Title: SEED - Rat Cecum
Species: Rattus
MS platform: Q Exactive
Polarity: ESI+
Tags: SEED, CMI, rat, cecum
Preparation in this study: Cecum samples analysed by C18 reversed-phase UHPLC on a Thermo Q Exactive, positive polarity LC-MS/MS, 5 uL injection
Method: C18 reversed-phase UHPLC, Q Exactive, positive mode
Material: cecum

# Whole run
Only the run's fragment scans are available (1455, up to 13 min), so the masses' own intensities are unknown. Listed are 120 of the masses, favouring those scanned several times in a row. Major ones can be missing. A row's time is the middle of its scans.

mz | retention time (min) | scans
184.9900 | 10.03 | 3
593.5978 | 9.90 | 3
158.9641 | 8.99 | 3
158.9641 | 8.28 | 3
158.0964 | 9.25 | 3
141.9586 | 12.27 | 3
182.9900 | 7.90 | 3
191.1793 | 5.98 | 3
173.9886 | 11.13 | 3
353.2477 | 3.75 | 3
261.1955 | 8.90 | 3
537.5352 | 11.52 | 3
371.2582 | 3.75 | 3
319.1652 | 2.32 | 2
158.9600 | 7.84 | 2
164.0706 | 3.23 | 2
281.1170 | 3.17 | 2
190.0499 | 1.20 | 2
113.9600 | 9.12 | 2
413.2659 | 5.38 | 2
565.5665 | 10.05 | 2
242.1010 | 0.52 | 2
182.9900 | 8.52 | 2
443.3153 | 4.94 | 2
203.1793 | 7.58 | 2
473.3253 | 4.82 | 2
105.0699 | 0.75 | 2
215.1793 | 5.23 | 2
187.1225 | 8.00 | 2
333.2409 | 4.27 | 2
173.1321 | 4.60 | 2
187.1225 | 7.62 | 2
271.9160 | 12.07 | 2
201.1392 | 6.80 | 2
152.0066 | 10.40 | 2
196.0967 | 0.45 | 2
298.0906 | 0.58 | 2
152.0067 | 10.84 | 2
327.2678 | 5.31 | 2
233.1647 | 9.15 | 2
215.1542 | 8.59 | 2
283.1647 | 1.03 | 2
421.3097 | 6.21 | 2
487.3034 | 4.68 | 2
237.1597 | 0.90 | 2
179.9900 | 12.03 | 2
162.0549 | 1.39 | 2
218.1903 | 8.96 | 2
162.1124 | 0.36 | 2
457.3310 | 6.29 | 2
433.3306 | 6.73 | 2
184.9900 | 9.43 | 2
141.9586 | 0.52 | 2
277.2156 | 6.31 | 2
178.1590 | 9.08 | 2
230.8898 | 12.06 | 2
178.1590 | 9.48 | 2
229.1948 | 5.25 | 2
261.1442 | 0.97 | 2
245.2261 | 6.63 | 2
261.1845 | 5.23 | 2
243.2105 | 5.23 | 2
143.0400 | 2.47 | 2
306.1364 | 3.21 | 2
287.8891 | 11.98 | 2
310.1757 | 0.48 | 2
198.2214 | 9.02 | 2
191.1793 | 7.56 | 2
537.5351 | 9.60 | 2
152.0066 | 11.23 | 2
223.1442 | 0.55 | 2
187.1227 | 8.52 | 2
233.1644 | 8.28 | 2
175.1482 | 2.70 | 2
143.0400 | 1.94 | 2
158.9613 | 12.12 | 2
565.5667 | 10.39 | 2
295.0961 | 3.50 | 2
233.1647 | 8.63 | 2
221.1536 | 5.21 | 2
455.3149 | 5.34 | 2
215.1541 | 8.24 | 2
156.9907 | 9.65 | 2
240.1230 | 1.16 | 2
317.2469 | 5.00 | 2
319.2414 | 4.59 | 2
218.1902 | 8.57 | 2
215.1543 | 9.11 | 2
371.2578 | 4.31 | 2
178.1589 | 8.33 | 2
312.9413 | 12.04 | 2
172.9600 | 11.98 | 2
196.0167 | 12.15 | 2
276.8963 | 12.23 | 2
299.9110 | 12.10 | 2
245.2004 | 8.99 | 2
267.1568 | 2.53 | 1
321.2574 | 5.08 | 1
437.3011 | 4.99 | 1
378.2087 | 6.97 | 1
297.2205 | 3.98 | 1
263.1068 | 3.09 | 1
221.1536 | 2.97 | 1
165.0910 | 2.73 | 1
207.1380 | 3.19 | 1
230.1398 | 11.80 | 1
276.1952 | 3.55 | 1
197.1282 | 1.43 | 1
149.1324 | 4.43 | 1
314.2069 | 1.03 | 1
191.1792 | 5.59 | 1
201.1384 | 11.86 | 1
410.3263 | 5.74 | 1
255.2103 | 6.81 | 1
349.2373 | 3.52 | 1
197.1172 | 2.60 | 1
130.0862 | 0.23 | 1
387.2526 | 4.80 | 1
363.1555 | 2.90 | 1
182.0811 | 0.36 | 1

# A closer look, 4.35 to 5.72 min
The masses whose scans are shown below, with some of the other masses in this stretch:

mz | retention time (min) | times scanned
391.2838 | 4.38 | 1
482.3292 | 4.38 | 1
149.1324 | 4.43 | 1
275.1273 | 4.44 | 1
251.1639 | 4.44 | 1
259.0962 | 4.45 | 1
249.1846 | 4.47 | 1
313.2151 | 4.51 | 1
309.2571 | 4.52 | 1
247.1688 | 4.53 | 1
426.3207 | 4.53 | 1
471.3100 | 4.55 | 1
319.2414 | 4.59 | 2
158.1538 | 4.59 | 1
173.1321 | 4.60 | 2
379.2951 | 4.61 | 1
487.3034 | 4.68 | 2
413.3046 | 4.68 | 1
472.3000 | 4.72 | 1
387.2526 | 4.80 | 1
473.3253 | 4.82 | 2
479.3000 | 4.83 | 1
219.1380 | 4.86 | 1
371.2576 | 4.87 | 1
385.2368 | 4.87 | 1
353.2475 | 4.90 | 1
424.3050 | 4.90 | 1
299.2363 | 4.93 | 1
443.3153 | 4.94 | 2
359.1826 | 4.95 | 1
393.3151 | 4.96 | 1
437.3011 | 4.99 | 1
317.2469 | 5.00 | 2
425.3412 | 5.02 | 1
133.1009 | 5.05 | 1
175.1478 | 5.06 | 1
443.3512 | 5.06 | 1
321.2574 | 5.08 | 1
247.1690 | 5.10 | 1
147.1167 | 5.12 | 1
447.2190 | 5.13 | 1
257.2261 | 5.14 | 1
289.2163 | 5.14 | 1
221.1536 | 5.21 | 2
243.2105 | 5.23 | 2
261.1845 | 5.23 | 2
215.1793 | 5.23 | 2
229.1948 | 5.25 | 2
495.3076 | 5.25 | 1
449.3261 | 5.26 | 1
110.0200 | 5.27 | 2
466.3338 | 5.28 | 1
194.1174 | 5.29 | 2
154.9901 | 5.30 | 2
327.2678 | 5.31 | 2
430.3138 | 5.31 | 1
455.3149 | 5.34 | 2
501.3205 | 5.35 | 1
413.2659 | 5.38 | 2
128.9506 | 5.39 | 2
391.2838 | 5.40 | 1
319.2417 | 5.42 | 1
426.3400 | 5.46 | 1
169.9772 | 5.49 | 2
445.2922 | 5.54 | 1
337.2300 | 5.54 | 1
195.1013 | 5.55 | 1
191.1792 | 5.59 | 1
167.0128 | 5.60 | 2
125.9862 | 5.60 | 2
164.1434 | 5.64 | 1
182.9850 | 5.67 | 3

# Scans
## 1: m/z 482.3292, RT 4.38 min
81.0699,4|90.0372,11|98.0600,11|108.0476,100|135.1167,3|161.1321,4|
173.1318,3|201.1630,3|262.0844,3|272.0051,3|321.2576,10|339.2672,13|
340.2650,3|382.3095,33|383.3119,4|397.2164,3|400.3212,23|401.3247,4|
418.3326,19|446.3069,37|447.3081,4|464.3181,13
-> Likely formula C27H47NO4S ([M+H]+, ion C27H48NO4S+). Confidence 0.91.
Fragment ions:
  90.0372 C3H8NS+
  98.0600 C5H8NO+
  108.0476 C3H10NOS+
  321.2576 C24H33+
  339.2672 C24H35O+
  382.3095 C26H40NO+
  400.3212 C26H42NO2+
  418.3326 C26H44NO3+
  446.3069 C27H44NO2S+
  464.3181 C27H46NO3S+
Possible structures for C27H47NO4S [M+H]+ (probability):
  CC(CCC(=O)NCCS(C)=O)C1CCC2C3C(O)CC4CC(O)CCC4(C)C3CCC12C 0.22
  CC(CCC(=O)NCCS(C)=O)C1CCC2C3CCC4CC(O)CCC4(C)C3CC(O)C12C 0.11
  CC(CCC(=O)NCCS(C)=O)C1CCC2C3CC(O)C4CC(O)CCC4(C)C3CCC12C (in silico) 0.06
  not listed 0.61

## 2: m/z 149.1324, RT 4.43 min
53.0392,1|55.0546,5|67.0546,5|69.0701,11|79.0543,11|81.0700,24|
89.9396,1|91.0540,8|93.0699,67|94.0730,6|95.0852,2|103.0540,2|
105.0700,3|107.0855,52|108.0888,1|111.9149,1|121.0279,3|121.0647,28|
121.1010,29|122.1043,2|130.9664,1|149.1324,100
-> Composition C11H17+; not identified further. Confidence 1.00.
Fragment ions:
  55.0546 C4H7+
  67.0546 C5H7+
  69.0701 C5H9+
  79.0543 C6H7+
  81.0700 C6H9+
  91.0540 C7H7+
  93.0699 C7H9+
  107.0855 C8H11+
  121.1010 C9H13+
  149.1324 C11H17+ (precursor)

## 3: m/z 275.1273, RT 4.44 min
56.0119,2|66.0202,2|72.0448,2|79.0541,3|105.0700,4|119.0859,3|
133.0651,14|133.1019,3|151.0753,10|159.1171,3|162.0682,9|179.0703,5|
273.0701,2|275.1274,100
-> Composition C16H19O4+; not identified further. Confidence 0.99.
Fragment ions:
  79.0541 C6H7+
  105.0700 C8H9+
  119.0859 C9H11+
  133.0651 C9H9O+
  133.1019 C10H13+
  151.0753 C9H11O2+
  159.1171 C12H15+
  162.0682 C10H10O2+•
  179.0703 C10H11O3+
  275.1274 C16H19O4+ (precursor)

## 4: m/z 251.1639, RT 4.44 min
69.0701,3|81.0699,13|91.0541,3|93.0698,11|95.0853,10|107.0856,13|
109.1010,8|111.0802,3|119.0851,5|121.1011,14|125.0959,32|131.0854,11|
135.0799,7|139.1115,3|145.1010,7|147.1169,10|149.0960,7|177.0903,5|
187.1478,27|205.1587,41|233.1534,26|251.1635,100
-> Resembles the [M+H]+ spectrum of Damsin (C=C1C(=O)OC2C1CCC(C)C1CCC(=O)C12C, m/z 249.1485); the precursor differs by +H2. Formula C15H22O3, [M+H]+. Treat the relationship as a lead only.
Fragment ions:
  69.0701 C5H9+
  81.0699 C6H9+
  91.0541 C7H7+
  93.0698 C7H9+
  95.0853 C7H11+
  107.0856 C8H11+
  109.1010 C8H13+
  111.0802 C7H11O+
  119.0851 C9H11+
  121.1011 C9H13+
  125.0959 C8H13O+
  131.0854 C10H11+
  135.0799 C9H11O+
  139.1115 C9H15O+
  145.1010 C11H13+
  147.1169 C11H15+
  149.0960 C10H13O+
  177.0903 C11H13O2+
  187.1478 C14H19+
  205.1587 C14H21O+
  233.1534 C15H21O2+
  251.1635 C15H23O3+ (precursor)

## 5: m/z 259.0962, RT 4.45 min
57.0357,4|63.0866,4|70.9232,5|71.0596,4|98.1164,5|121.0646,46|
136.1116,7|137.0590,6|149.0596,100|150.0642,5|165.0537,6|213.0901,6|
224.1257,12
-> Best structure, with high confidence: O-Desmethylangolensin, CC(C(=O)c1ccc(O)cc1O)c1ccc(O)cc1 (C15H14O4, [M+H]+). Confidence 0.94.
Fragment ions:
  121.0646 C8H9O+ from *C(C)c1ccc(O)cc1
  137.0590 C8H9O2+
  149.0596 C9H9O2+ from *C(=O)C(C)c1ccc(O)cc1
  165.0537 C9H9O3+ from *C(C)C(=O)c1ccc(O)cc1O
  213.0901 C14H13O2+
Possible structures for C15H14O4 [M+H]+ (probability):
  O-Desmethylangolensin, CC(C(=O)c1ccc(O)cc1O)c1ccc(O)cc1 0.94
  not listed 0.06

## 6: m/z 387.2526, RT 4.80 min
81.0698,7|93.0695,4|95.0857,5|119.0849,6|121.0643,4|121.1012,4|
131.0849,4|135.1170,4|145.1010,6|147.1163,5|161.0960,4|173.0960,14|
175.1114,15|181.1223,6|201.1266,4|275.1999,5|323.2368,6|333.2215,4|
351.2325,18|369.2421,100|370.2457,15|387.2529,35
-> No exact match. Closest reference: 12-Ketolithocholic acid, CC(CCC(=O)O)C1CCC2C3CCC4CC(O)CCC4(C)C3CC(=O)C12C ([M+H-H2O]+ 373.2737), shifted by +13.9793 (+O -H2). Ion formula C24H35O4+. The formula is firmer than the structure.
Fragment ions:
  81.0698 C6H9+
  95.0857 C7H11+
  119.0849 C9H11+
  121.0643 C8H9O+
  121.1012 C9H13+
  145.1010 C11H13+
  147.1163 C11H15+
  161.0960 C11H13O+
  173.0960 C12H13O+
  175.1114 C12H15O+
  201.1266 C14H17O+
  323.2368 C23H31O+
  333.2215 C24H29O+
  351.2325 C24H31O2+
  369.2421 C24H33O3+
  387.2529 C24H35O4+ (precursor)

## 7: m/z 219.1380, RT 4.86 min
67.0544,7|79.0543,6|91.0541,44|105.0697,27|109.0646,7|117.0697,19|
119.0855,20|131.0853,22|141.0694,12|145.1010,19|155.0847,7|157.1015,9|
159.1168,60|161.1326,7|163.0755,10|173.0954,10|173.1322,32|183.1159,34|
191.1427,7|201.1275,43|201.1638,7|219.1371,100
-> Composition C14H19O2+; not identified further. Confidence 1.00.
Fragment ions:
  67.0544 C5H7+
  79.0543 C6H7+
  91.0541 C7H7+
  105.0697 C8H9+
  109.0646 C7H9O+
  117.0697 C9H9+
  119.0855 C9H11+
  131.0853 C10H11+
  141.0694 C11H9+
  145.1010 C11H13+
  155.0847 C12H11+
  157.1015 C12H13+
  159.1168 C12H15+
  161.1326 C12H17+
  163.0755 C10H11O2+
  173.0954 C12H13O+
  173.1322 C13H17+
  183.1159 C14H15+
  191.1427 C13H19O+
  201.1275 C14H17O+
  219.1371 C14H19O2+ (precursor)

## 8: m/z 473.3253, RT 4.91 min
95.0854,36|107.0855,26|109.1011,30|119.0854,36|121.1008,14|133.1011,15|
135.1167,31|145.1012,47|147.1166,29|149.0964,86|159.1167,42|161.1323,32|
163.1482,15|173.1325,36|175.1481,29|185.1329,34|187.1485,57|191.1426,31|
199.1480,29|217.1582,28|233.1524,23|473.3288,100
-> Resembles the [M+H]+ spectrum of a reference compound (C=C(C)C1CCC2(C(=O)O)CCC3(C)C(CCC4C5(C)CCC(=O)C(C)(C)C5C(O)CC43C)C12, m/z 471.3469); the precursor differs by +O -CH2. So [M+H]+ of C29H44O5. The scaffold is a hypothesis.
Fragment ions:
  95.0854 C7H11+
  107.0855 C8H11+
  109.1011 C8H13+
  119.0854 C9H11+
  121.1008 C9H13+
  133.1011 C10H13+
  135.1167 C10H15+
  145.1012 C11H13+
  147.1166 C11H15+
  149.0964 C10H13O+
  159.1167 C12H15+
  161.1323 C12H17+
  163.1482 C12H19+
  173.1325 C13H17+
  175.1481 C13H19+
  185.1329 C14H17+
  187.1485 C14H19+
  191.1426 C13H19O+
  199.1480 C15H19+
  217.1582 C15H21O+
  473.3288 C29H45O5+ (precursor)

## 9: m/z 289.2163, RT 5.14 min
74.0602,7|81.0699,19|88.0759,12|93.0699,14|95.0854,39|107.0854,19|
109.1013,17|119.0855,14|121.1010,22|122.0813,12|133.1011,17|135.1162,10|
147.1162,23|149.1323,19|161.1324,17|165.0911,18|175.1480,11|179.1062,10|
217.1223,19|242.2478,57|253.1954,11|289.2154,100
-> Composition C19H29O2+; not identified further. Confidence 1.00.
Fragment ions:
  81.0699 C6H9+
  93.0699 C7H9+
  95.0854 C7H11+
  107.0854 C8H11+
  109.1013 C8H13+
  119.0855 C9H11+
  121.1010 C9H13+
  133.1011 C10H13+
  135.1162 C10H15+
  147.1162 C11H15+
  149.1323 C11H17+
  161.1324 C12H17+
  165.0911 C10H13O2+
  175.1480 C13H19+
  179.1062 C11H15O2+
  217.1223 C14H17O2+
  253.1954 C19H25+
  289.2154 C19H29O2+ (precursor)

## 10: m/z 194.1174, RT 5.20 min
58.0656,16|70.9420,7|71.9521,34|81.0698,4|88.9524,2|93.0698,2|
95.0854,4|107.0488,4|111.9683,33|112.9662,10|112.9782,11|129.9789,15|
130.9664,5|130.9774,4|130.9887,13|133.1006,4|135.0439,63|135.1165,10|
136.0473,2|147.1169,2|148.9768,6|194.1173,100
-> Likely formula C11H16NO2 ([M]+, ion C11H16NO2+).

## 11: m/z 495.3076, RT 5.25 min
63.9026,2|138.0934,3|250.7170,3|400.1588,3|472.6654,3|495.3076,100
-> Tentative composition C29H44NaO5+. Another ion of the same compound would help confirm this.

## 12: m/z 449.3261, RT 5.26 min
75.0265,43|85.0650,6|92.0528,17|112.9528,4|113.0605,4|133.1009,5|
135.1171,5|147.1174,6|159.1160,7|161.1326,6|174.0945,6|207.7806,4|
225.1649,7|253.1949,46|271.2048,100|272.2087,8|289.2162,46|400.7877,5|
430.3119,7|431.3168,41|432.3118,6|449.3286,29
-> Likely formula C27H44O5 ([M+H]+, ion C27H45O5+). Confidence 0.94.
Fragment ions:
  85.0650 C5H9O+
  113.0605 C6H9O2+
  133.1009 C10H13+
  135.1171 C10H15+
  147.1174 C11H15+
  159.1160 C12H15+
  161.1326 C12H17+
  271.2048 C19H27O+
  289.2162 C19H29O2+
  431.3168 C27H43O4+
  449.3286 C27H45O5+ (precursor)
Possible structures for C27H44O5 [M+H]+ (probability):
  Asperagenin, CC1C2C(CC3C4CC(O)C5CC(O)CCC5(C)C4CCC32C)OC12CCC(C)(O)CO2 0.07
  CC1C2C(CC3C4CCC5CC(O)CC(O)C5(C)C4CCC32C)OC12CCC(C)(O)CO2 0.03
  not listed 0.90

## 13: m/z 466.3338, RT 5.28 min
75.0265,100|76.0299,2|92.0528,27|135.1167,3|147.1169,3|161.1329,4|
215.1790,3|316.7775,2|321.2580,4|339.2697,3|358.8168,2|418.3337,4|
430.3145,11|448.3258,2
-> [M+H]+ of C27H47NO3S; a weak lead is CSCCNC(=O)CCC(C)C1CCC2C3CCC4CC(O)CCC4(C)C3CC(O)C12C or something close to it. Confidence 0.52.
Fragment ions:
  75.0265 C3H7S+
  92.0528 C3H10NS+
  321.2580 C24H33+
  430.3145 C27H44NOS+
Possible structures for C27H47NO3S [M+H]+ (probability):
  CSCCNC(=O)CCC(C)C1CCC2C3CCC4CC(O)CCC4(C)C3CC(O)C12C 0.24
  CSCCNC(=O)CCC(C)C1CCC2C3C(O)CC4CC(O)CCC4(C)C3CCC12C 0.19
  not listed 0.57

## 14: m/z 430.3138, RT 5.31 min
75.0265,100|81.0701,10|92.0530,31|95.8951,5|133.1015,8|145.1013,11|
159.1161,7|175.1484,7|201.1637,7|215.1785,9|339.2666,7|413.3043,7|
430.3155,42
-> Elutes with scan 13, and together they fit one molecule, C27H47NO3S, as [M+H]+ there and [M+H-2H2O]+ here. So this ion is probably C27H44NOS+.
Fragment ions:
  75.0265 C3H7S+
  81.0701 C6H9+
  92.0530 C3H10NS+
  133.1015 C10H13+
  145.1013 C11H13+
  159.1161 C12H15+
  175.1484 C13H19+
  201.1637 C15H21+
  215.1785 C16H23+
  430.3155 C27H44NOS+ (precursor)
Possible structures for C27H47NO3S [M+H-2H2O]+ (probability):
  CSCCNC(=O)CCC(C)C1CCC2C3C(O)CC4CC(O)CCC4(C)C3CCC12C 0.24
  CSCCNC(=O)CCC(C)C1CCC2C3CC(O)C4CC(O)CCC4(C)C3CCC12C (in silico) 0.11
  CSCCNC(=O)CCC(C)C1CCC2C3CCC4CC(O)CCC4(C)C3CC(O)C12C 0.04
  not listed 0.61

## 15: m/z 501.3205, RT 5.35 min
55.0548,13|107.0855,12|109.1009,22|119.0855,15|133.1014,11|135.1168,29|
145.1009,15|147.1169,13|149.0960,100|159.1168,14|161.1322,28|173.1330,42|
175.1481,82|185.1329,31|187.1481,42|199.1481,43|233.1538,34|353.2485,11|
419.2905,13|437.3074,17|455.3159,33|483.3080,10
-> Composition C30H45O6+; not identified further. Confidence 1.00.
Fragment ions:
  55.0548 C4H7+
  107.0855 C8H11+
  109.1009 C8H13+
  119.0855 C9H11+
  133.1014 C10H13+
  135.1168 C10H15+
  145.1009 C11H13+
  147.1169 C11H15+
  149.0960 C10H13O+
  159.1168 C12H15+
  161.1322 C12H17+
  173.1330 C13H17+
  175.1481 C13H19+
  185.1329 C14H17+
  187.1481 C14H19+
  199.1481 C15H19+
  233.1538 C15H21O2+
  353.2485 C24H33O2+
  455.3159 C29H43O4+

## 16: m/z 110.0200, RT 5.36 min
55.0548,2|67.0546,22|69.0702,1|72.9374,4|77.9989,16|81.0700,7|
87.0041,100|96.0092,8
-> Reads as inorganic or metal-containing ion. A better scan would help confirm this. Confidence 0.90.

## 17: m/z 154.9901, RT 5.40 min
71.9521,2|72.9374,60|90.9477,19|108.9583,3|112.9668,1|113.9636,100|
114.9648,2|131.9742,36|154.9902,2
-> Reads as inorganic or metal-containing ion. Confidence 0.80.

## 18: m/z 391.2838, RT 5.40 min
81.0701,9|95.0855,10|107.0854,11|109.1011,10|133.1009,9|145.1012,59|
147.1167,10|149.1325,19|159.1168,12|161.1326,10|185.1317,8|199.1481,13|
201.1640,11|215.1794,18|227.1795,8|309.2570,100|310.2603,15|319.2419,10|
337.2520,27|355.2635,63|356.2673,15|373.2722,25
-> Putatively 12-Ketolithocholic acid (C24H38O4, [M+H]+): CC(CCC(=O)O)C1CCC2C3CCC4CC(O)CCC4(C)C3CC(=O)C12C.
Fragment ions:
  81.0701 C6H9+
  95.0855 C7H11+
  107.0854 C8H11+
  109.1011 C8H13+
  133.1009 C10H13+
  145.1012 C11H13+
  147.1167 C11H15+
  149.1325 C11H17+
  159.1168 C12H15+
  161.1326 C12H17+
  185.1317 C14H17+
  199.1481 C15H19+
  201.1640 C15H21+
  215.1794 C16H23+
  227.1795 C17H23+
  309.2570 C23H33+
  319.2419 C24H31+
  337.2520 C24H33O+
  355.2635 C24H35O2+
  373.2722 C24H37O3+

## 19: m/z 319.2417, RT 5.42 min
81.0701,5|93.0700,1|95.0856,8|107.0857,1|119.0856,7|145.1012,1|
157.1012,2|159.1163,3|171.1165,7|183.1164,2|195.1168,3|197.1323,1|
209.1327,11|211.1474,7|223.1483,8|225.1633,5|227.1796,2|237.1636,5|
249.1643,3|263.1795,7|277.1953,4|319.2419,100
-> Tentative composition C24H31+. Confidence 0.72.
Fragment ions:
  81.0701 C6H9+
  93.0700 C7H9+
  95.0856 C7H11+
  107.0857 C8H11+
  119.0856 C9H11+
  145.1012 C11H13+
  157.1012 C12H13+
  159.1163 C12H15+
  171.1165 C13H15+
  183.1164 C14H15+
  195.1168 C15H15+
  197.1323 C15H17+
  209.1327 C16H17+
  211.1474 C16H19+
  223.1483 C17H19+
  225.1633 C17H21+
  227.1796 C17H23+
  237.1636 C18H21+
  249.1643 C19H21+
  263.1795 C20H23+
  277.1953 C21H25+
  319.2419 C24H31+ (precursor)

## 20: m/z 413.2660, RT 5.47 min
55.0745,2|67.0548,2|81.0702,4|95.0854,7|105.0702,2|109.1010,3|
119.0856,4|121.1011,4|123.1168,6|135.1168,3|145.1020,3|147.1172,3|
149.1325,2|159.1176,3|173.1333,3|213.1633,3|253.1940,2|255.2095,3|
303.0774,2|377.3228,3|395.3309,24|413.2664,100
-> Elutes with scan 18, and the two masses fit one molecule, C24H38O4, as [M+H]+ there and [M+Na]+ here. So this ion is probably C24H38NaO4+.
Fragment ions:
  67.0548 C5H7+
  81.0702 C6H9+
  95.0854 C7H11+
  105.0702 C8H9+
  109.1010 C8H13+
  119.0856 C9H11+
  121.1011 C9H13+
  123.1168 C9H15+
  135.1168 C10H15+
  145.1020 C11H13+
  147.1172 C11H15+
  149.1325 C11H17+
  159.1176 C12H15+
  173.1333 C13H17+
  213.1633 C16H21+
  253.1940 C19H25+
  413.2664 C24H38NaO4+ (precursor)

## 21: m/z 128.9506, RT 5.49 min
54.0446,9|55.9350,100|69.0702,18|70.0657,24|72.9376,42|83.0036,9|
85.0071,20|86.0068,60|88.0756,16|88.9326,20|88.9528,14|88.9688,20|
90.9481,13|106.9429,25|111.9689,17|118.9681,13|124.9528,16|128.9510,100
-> Reads as inorganic or metal-containing ion. Confidence 0.80.

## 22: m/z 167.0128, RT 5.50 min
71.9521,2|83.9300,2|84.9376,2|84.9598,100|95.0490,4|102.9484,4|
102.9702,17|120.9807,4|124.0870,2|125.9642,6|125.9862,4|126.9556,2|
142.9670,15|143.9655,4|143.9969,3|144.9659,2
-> Reads as inorganic or metal-containing ion. Confidence 0.80.

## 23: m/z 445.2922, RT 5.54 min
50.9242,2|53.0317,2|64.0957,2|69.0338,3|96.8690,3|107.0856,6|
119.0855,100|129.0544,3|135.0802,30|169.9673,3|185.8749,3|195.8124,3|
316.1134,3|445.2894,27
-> Fragments with one fitting formula: 135.0802 C9H11O+, 119.0855 C9H11+, 107.0856 C8H11+. Candidate ion formulas, none certain: C25H42NaO5+, score 0.35. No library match.

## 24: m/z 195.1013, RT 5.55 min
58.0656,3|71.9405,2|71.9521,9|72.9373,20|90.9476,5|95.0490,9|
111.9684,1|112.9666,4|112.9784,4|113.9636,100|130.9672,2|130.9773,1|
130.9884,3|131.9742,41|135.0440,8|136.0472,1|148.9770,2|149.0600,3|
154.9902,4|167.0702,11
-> Likely formula C11H14O3 ([M+H]+, ion C11H15O3+). Much of the strong signal is not assigned to this ion.

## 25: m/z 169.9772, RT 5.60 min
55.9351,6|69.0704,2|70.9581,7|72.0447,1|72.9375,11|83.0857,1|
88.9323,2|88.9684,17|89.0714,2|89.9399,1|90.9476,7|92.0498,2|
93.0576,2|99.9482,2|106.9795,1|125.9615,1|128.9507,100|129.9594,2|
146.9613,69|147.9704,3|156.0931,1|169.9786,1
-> Reads as inorganic or metal-containing ion. Confidence 0.80.

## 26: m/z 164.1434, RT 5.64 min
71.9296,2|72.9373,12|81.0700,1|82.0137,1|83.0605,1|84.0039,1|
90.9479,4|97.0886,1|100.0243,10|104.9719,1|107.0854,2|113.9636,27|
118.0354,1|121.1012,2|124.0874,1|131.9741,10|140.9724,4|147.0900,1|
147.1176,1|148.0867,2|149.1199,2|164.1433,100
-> Reads as inorganic or metal-containing ion. A better scan would help confirm this. Confidence 0.78.

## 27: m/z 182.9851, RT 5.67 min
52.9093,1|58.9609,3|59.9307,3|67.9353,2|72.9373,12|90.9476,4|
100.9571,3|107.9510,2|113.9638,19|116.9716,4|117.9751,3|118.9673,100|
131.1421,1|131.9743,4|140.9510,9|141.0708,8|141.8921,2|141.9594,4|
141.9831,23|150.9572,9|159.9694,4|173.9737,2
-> Reads as inorganic or metal-containing ion. Confidence 0.80.

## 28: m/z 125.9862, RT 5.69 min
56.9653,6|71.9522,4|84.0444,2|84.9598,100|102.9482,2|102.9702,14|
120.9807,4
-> Likely calcium adduct ion: CaC3H4NO2+. Confidence 0.65.

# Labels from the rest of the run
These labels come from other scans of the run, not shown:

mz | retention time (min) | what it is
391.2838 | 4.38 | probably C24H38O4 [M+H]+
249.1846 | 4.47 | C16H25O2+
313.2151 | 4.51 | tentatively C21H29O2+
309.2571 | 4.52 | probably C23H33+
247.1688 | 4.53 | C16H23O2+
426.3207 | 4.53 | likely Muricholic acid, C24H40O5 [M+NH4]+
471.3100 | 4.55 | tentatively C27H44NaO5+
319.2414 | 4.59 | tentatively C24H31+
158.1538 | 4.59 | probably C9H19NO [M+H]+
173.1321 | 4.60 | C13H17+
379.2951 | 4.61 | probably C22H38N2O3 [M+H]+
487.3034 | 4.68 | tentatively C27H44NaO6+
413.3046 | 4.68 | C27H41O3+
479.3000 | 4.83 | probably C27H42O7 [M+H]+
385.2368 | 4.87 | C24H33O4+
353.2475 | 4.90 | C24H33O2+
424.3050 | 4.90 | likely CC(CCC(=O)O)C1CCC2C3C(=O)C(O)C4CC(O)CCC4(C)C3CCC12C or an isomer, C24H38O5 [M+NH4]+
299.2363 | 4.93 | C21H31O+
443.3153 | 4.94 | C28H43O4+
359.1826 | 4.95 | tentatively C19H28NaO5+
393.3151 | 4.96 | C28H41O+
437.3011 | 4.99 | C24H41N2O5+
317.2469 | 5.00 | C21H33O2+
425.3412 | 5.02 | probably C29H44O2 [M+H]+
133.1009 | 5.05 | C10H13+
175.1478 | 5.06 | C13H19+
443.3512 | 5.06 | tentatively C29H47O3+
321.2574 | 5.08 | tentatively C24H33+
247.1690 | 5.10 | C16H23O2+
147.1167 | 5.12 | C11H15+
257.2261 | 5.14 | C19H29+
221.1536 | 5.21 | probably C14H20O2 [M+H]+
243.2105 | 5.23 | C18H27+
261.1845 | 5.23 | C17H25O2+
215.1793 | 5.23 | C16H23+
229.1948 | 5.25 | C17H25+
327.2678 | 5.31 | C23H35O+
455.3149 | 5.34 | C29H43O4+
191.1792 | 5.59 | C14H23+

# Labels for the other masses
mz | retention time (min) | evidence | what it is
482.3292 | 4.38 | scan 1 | probably C27H47NO4S [M+H]+
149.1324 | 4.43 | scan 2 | C11H17+
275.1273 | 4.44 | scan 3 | C16H19O4+
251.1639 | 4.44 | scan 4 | probably C15H22O3 [M+H]+
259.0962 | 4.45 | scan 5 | O-Desmethylangolensin, C15H14O4 [M+H]+
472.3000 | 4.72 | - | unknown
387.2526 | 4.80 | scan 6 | C24H35O4+
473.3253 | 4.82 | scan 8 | probably C29H44O5 [M+H]+
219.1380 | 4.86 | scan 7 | C14H19O2+
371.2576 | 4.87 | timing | probably [M+H-2H2O]+ of the molecule that gives 424.3050 (C24H38O5)
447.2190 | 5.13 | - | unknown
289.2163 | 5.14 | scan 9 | C19H29O2+
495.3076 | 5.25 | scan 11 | tentatively C29H44NaO5+
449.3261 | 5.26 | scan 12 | probably C27H44O5 [M+H]+
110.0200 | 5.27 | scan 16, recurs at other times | probably an inorganic or metal-containing ion (perhaps background, or a peak's tail)
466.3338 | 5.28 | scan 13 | tentatively CSCCNC(=O)CCC(C)C1CCC2C3CCC4CC(O)CCC4(C)C3CC(O)C12C or an isomer, C27H47NO3S [M+H]+
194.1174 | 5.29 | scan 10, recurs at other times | probably C11H16NO2 [M]+ (perhaps background, or a peak's tail)
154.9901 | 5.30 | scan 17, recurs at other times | probably an inorganic or metal-containing ion (perhaps background, or a peak's tail)
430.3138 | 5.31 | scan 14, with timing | probably [M+H-2H2O]+ of the molecule that gives 466.3338 (C27H47NO3S)
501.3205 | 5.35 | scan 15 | C30H45O6+
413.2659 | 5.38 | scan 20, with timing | probably [M+Na]+ of the molecule that gives 391.2838 (putatively 12-Ketolithocholic acid)
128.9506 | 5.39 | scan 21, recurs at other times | probably an inorganic or metal-containing ion (perhaps background, or a peak's tail)
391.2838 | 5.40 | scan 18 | putatively 12-Ketolithocholic acid, C24H38O4 [M+H]+
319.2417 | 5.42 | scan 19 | tentatively C24H31+
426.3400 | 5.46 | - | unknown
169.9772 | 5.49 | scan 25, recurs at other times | probably an inorganic or metal-containing ion (perhaps background, or a peak's tail)
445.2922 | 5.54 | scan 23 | unknown
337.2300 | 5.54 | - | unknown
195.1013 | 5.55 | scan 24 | probably C11H14O3 [M+H]+ (the spectrum may be mixed)
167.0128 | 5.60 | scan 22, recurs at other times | probably an inorganic or metal-containing ion (perhaps background, or a peak's tail)
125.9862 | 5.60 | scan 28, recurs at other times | probably a calcium adduct ion (perhaps background, or a peak's tail)
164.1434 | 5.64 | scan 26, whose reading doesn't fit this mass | unknown
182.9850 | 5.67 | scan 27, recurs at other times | probably an inorganic or metal-containing ion (perhaps background, or a peak's tail)

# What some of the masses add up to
- At 4.90 min, 2 masses probably come from one molecule, likely CC(CCC(=O)O)C1CCC2C3C(=O)C(O)C4CC(O)CCC4(C)C3CCC12C or an isomer (C24H38O5): 424.3050 [M+NH4]+ and 371.2576 [M+H-2H2O]+.
- At 5.28 min, 2 masses probably come from one molecule, tentatively CSCCNC(=O)CCC(C)C1CCC2C3CCC4CC(O)CCC4(C)C3CC(O)C12C or an isomer (C27H47NO3S): 466.3338 [M+H]+ and 430.3138 [M+H-2H2O]+.
- At 5.40 min, 2 masses probably come from one molecule, putatively 12-Ketolithocholic acid (C24H38O4): 391.2838 [M+H]+ and 413.2659 [M+Na]+.